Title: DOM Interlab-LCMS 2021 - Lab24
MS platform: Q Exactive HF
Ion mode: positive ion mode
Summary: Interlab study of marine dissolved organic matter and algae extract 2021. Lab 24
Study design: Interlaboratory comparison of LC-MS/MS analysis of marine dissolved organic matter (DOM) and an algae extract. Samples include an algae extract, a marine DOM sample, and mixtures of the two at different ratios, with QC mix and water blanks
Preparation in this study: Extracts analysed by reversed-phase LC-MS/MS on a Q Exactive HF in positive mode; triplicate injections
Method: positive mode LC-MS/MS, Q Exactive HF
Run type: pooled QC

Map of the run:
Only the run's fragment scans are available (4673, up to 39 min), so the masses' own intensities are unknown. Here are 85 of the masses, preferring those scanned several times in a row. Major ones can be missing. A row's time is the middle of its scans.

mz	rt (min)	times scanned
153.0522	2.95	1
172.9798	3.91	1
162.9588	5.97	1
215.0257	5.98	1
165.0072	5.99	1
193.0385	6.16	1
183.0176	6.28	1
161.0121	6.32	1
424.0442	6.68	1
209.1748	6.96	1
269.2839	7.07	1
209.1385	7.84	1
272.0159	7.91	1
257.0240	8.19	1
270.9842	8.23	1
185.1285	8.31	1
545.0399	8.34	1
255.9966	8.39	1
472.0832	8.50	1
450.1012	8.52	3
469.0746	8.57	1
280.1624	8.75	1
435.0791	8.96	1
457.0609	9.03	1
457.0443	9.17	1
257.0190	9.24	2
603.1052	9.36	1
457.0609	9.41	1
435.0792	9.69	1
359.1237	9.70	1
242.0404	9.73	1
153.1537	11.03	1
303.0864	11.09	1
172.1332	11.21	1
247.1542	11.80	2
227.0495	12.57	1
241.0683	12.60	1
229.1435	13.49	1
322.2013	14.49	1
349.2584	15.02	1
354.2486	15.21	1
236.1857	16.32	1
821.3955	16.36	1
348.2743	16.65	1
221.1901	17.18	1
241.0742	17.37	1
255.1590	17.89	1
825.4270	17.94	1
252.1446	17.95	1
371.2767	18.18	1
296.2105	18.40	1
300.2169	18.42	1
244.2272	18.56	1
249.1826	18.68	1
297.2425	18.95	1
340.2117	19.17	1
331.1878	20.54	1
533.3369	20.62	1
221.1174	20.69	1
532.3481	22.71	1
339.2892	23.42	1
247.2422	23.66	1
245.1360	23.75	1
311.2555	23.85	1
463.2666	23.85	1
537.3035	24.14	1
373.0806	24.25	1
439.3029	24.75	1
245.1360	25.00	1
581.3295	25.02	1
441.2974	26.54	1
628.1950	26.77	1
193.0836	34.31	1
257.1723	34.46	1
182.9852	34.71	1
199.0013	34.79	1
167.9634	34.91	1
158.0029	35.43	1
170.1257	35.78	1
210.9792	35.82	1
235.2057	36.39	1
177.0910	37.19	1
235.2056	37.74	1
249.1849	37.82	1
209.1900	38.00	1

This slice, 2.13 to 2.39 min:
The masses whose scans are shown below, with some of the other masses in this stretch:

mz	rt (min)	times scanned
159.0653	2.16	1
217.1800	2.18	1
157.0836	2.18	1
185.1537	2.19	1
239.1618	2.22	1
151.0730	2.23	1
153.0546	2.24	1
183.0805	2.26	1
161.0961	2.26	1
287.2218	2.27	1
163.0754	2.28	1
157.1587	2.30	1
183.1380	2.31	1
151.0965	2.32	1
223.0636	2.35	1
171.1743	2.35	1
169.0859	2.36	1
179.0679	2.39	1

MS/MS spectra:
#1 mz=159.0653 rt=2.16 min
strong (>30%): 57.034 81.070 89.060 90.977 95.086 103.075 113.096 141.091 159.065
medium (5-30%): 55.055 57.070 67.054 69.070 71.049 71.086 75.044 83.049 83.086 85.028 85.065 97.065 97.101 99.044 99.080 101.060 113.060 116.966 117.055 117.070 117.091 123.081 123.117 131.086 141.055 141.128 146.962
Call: C7H11O4+; most likely C7H10O4 as [M+H]+. No structure assigned.
Peak assignments:
- m/z 55.055 C4H7+
- m/z 57.034 C3H5O+
- m/z 57.070 C4H9+
- m/z 67.054 C5H7+ (loss of C2H4O4)
- m/z 69.070 C5H9+ (loss of C2H2O4)
- m/z 71.049 C4H7O+ (loss of C3H4O3)
- m/z 71.086 C5H11+ (loss of C2O4)
- m/z 75.044 C3H7O2+ (loss of C4H4O2)
- m/z 81.070 C6H9+ (loss of CH2O4)
- m/z 83.049 C5H7O+ (loss of C2H4O3)
- m/z 85.028 C4H5O2+ (loss of C3H6O2)
- m/z 85.065 C5H9O+ (loss of C2H2O3)
- m/z 89.060 C4H9O2+ (loss of C3H2O2)
- m/z 97.065 C6H9O+ (loss of CH2O3)
- m/z 99.044 C5H7O2+ (loss of C2H4O2)
- m/z 101.060 C5H9O2+ (loss of C2H2O2)
- m/z 103.075 C5H11O2+ (loss of C2O2)
- m/z 113.060 C6H9O2+ (loss of CH2O2)
- m/z 117.055 C5H9O3+ (loss of C2H2O)
- m/z 141.055 C7H9O3+ (loss of H2O)
- m/z 159.065 C7H11O4+ (precursor)

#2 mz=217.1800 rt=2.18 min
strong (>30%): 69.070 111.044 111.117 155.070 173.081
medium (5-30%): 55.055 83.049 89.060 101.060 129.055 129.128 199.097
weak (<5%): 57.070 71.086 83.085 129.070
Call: C12H25O3+; most likely C12H24O3 as [M+H]+. No structure assigned.

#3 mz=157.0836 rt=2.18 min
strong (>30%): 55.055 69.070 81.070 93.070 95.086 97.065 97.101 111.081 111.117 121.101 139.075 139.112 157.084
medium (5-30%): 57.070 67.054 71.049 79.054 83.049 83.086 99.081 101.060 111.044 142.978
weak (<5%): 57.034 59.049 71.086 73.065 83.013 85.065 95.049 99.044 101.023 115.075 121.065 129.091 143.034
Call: C6H14NaO3+; most likely C6H14O3 as [M+Na]+. No structure assigned.

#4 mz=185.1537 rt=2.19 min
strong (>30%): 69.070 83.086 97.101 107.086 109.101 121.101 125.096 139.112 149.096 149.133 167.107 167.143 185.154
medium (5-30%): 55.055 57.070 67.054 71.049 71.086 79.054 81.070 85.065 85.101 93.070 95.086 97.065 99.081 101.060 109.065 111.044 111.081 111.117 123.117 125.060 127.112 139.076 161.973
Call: Ion formula C11H21O2+; adduct and structure open.
Peak assignments:
- m/z 55.055 C4H7+
- m/z 57.070 C4H9+
- m/z 67.054 C5H7+
- m/z 69.070 C5H9+
- m/z 71.049 C4H7O+
- m/z 71.086 C5H11+
- m/z 79.054 C6H7+
- m/z 81.070 C6H9+
- m/z 83.086 C6H11+
- m/z 85.065 C5H9O+
- m/z 85.101 C6H13+
- m/z 93.070 C7H9+
- m/z 95.086 C7H11+ (loss of C4H10O2)
- m/z 97.065 C6H9O+ (loss of C5H12O)
- m/z 97.101 C7H13+ (loss of C4H8O2)
- m/z 99.081 C6H11O+ (loss of C5H10O)
- m/z 101.060 C5H9O2+ (loss of C6H12)
- m/z 107.086 C8H11+
- m/z 109.101 C8H13+ (loss of C3H8O2)
- m/z 111.081 C7H11O+ (loss of C4H10O)
- m/z 111.117 C8H15+ (loss of C3H6O2)
- m/z 121.101 C9H13+
- m/z 123.117 C9H15+ (loss of C2H6O2)
- m/z 125.096 C8H13O+ (loss of C3H8O)
- m/z 127.112 C8H15O+ (loss of C3H6O)
- m/z 139.112 C9H15O+ (loss of C2H6O)
- m/z 149.133 C11H17+ (loss of 2 H2O)
- m/z 167.143 C11H19O+ (loss of H2O)
- m/z 185.154 C11H21O2+ (precursor)

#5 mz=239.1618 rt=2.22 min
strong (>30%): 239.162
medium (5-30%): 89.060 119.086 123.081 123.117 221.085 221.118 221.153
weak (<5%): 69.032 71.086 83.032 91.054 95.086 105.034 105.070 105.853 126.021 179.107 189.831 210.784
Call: C12H24NaO3+; most likely C12H24O3 as [M+Na]+. No structure assigned. Another ion of the same compound would help confirm this.
Peak assignments:
- m/z 69.032 C2H6NaO+
- m/z 71.086 C5H11+
- m/z 91.054 C7H7+
- m/z 95.086 C7H11+
- m/z 105.070 C8H9+
- m/z 119.086 C9H11+
- m/z 123.081 C8H11O+
- m/z 123.117 C9H15+
- m/z 239.162 C12H24NaO3+ (precursor)

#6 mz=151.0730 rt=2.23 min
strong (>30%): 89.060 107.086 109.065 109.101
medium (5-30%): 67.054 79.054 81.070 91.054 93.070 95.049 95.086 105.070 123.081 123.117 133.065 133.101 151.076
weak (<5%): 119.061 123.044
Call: C9H11O2+; most likely C9H10O2 as [M+H]+. No structure assigned.
Peak assignments:
- m/z 67.054 C5H7+ (loss of C4H4O2)
- m/z 79.054 C6H7+ (loss of C3H4O2)
- m/z 81.070 C6H9+ (loss of C3H2O2)
- m/z 91.054 C7H7+ (loss of C2H4O2)
- m/z 93.070 C7H9+ (loss of C2H2O2)
- m/z 95.049 C6H7O+ (loss of C3H4O)
- m/z 95.086 C7H11+ (loss of C2O2)
- m/z 105.070 C8H9+ (loss of CH2O2)
- m/z 107.086 C8H11+ (loss of CO2)
- m/z 109.065 C7H9O+ (loss of C2H2O)
- m/z 123.081 C8H11O+ (loss of CO)
- m/z 133.065 C9H9O+ (loss of H2O)
- m/z 151.076 C9H11O2+ (precursor)

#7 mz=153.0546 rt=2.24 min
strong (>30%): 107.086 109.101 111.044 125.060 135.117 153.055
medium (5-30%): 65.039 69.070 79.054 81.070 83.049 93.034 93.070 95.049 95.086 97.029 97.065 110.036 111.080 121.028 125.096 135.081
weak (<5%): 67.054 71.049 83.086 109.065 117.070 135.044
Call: C8H9O3+; most likely C8H8O3 as [M+H]+. No structure assigned.
Peak assignments:
- m/z 65.039 C5H5+ (loss of C3H4O3)
- m/z 67.054 C5H7+ (loss of C3H2O3)
- m/z 69.070 C5H9+ (loss of C3O3)
- m/z 79.054 C6H7+ (loss of C2H2O3)
- m/z 81.070 C6H9+ (loss of C2O3)
- m/z 83.049 C5H7O+ (loss of C3H2O2)
- m/z 93.034 C6H5O+ (loss of C2H4O2)
- m/z 95.049 C6H7O+ (loss of C2H2O2)
- m/z 97.029 C5H5O2+ (loss of C3H4O)
- m/z 97.065 C6H9O+ (loss of C2O2)
- m/z 111.044 C6H7O2+ (loss of C2H2O)
- m/z 121.028 C7H5O2+ (loss of CH4O)
- m/z 125.060 C7H9O2+ (loss of CO)
- m/z 135.044 C8H7O2+ (loss of H2O)
- m/z 153.055 C8H9O3+ (precursor)

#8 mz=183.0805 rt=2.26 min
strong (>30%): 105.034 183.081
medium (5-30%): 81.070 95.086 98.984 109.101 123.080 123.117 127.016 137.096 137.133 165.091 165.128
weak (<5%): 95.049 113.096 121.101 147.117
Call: Tentatively Benzophenone, O=C(c1ccccc1)c1ccccc1 or a related isomer (C13H10O, [M+H]+).
Candidates for C13H10O [M+H]+, with the chance of each:
- Benzophenone, O=C(c1ccccc1)c1ccccc1 (36%)
- other (64%)
Peak assignments:
- m/z 105.034 C7H5O+ (loss of C6H6)
- m/z 183.081 C13H11O+ (precursor)

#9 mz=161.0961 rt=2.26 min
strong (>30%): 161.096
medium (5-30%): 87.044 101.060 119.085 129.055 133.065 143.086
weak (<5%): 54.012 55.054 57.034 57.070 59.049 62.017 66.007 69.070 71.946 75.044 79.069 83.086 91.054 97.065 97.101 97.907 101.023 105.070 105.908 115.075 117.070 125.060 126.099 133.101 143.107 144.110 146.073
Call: Ion formula C11H13O+; adduct and structure open.

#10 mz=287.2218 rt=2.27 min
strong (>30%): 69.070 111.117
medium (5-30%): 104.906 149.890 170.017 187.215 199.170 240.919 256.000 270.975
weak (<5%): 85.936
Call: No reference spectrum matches. Tentative formulas, best first: C16H31O4+, score 0.67. If right, neutral C16H30O4, [M+H]+. Assuming C16H31O4+: fragments: 199.170 C12H23O2+, 111.117 C8H15+, 69.070 C5H9+.

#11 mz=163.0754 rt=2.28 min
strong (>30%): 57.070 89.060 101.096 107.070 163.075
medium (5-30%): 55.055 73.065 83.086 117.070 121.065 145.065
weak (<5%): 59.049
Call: Ion formula C10H11O2+; adduct and structure open.

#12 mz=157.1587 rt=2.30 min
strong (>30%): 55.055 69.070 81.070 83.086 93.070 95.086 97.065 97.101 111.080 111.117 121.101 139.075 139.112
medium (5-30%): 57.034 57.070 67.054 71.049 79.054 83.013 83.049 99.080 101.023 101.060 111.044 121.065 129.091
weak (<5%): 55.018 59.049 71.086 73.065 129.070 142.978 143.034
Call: C10H21O+; most likely C10H20O as [M+H]+. No structure assigned.

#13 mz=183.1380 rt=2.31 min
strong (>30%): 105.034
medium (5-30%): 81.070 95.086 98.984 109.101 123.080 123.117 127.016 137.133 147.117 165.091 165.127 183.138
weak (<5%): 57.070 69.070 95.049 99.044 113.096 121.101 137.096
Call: C11H19O2+; most likely C11H18O2 as [M+H]+. No structure assigned. Some main peaks are unassigned, so the spectrum may be mixed.

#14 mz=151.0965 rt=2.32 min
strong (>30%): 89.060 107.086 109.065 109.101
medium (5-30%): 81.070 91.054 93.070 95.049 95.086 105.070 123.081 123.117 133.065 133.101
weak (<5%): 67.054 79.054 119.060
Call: C6H15O4+; most likely C6H14O4 as [M+H]+. No structure assigned. Some main peaks are unassigned, so the spectrum may be mixed.

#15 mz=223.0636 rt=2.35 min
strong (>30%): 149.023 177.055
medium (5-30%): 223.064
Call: Likely calcium adduct ion: CaC10H15O3+.

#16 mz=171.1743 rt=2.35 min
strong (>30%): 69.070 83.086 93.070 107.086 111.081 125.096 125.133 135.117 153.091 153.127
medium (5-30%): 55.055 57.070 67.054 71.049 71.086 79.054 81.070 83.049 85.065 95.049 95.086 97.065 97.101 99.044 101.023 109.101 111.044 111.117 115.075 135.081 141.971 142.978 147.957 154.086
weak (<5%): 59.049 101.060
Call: C11H23O+; most likely C11H22O as [M+H]+. No structure assigned.

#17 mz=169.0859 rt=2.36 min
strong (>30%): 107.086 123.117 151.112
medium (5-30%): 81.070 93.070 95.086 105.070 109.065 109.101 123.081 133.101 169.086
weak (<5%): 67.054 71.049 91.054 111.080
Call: C9H13O3+; most likely C9H12O3 as [M+H]+. No structure assigned.
Peak assignments:
- m/z 67.054 C5H7+
- m/z 81.070 C6H9+ (loss of C3H4O3)
- m/z 93.070 C7H9+ (loss of C2H4O3)
- m/z 95.086 C7H11+ (loss of C2H2O3)
- m/z 105.070 C8H9+ (loss of CH2O2 + H2O)
- m/z 107.086 C8H11+ (loss of CH2O3)
- m/z 109.065 C7H9O+ (loss of C2H4O2)
- m/z 123.081 C8H11O+ (loss of CH2O2)
- m/z 169.086 C9H13O3+ (precursor)

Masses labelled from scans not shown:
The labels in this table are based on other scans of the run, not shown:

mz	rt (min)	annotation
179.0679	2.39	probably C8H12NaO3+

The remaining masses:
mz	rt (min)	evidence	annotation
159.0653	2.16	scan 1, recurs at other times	probably C7H10O4 [M+H]+ (perhaps background, or a peak's tail)
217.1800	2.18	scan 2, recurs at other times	probably C12H24O3 [M+H]+ (perhaps background, or a peak's tail)
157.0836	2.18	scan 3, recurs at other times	probably C6H14O3 [M+Na]+ (perhaps background, or a peak's tail)
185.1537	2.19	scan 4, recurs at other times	C11H21O2+ (perhaps background, or a peak's tail)
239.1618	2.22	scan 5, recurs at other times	probably C12H24O3 [M+Na]+ (perhaps background, or a peak's tail)
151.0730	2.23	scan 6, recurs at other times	probably C9H10O2 [M+H]+ (perhaps background, or a peak's tail)
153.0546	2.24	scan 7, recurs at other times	probably C8H8O3 [M+H]+ (perhaps background, or a peak's tail)
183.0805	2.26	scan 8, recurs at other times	tentatively Benzophenone or an isomer, C13H10O [M+H]+, usually a lab contaminant (perhaps background, or a peak's tail)
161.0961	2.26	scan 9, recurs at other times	probably C11H13O+ (perhaps background, or a peak's tail)
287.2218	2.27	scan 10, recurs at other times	unknown (perhaps background, or a peak's tail)
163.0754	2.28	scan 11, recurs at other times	probably C10H11O2+ (perhaps background, or a peak's tail)
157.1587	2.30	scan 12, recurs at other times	probably C10H20O [M+H]+ (perhaps background, or a peak's tail)
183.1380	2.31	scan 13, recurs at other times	probably C11H18O2 [M+H]+ (the spectrum may be mixed) (perhaps background, or a peak's tail)
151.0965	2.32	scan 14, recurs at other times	probably C6H14O4 [M+H]+ (the spectrum may be mixed) (perhaps background, or a peak's tail)
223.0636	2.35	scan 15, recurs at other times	probably a calcium adduct ion (perhaps background, or a peak's tail)
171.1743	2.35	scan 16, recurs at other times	probably C11H22O [M+H]+ (perhaps background, or a peak's tail)
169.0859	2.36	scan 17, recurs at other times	probably C9H12O3 [M+H]+ (perhaps background, or a peak's tail)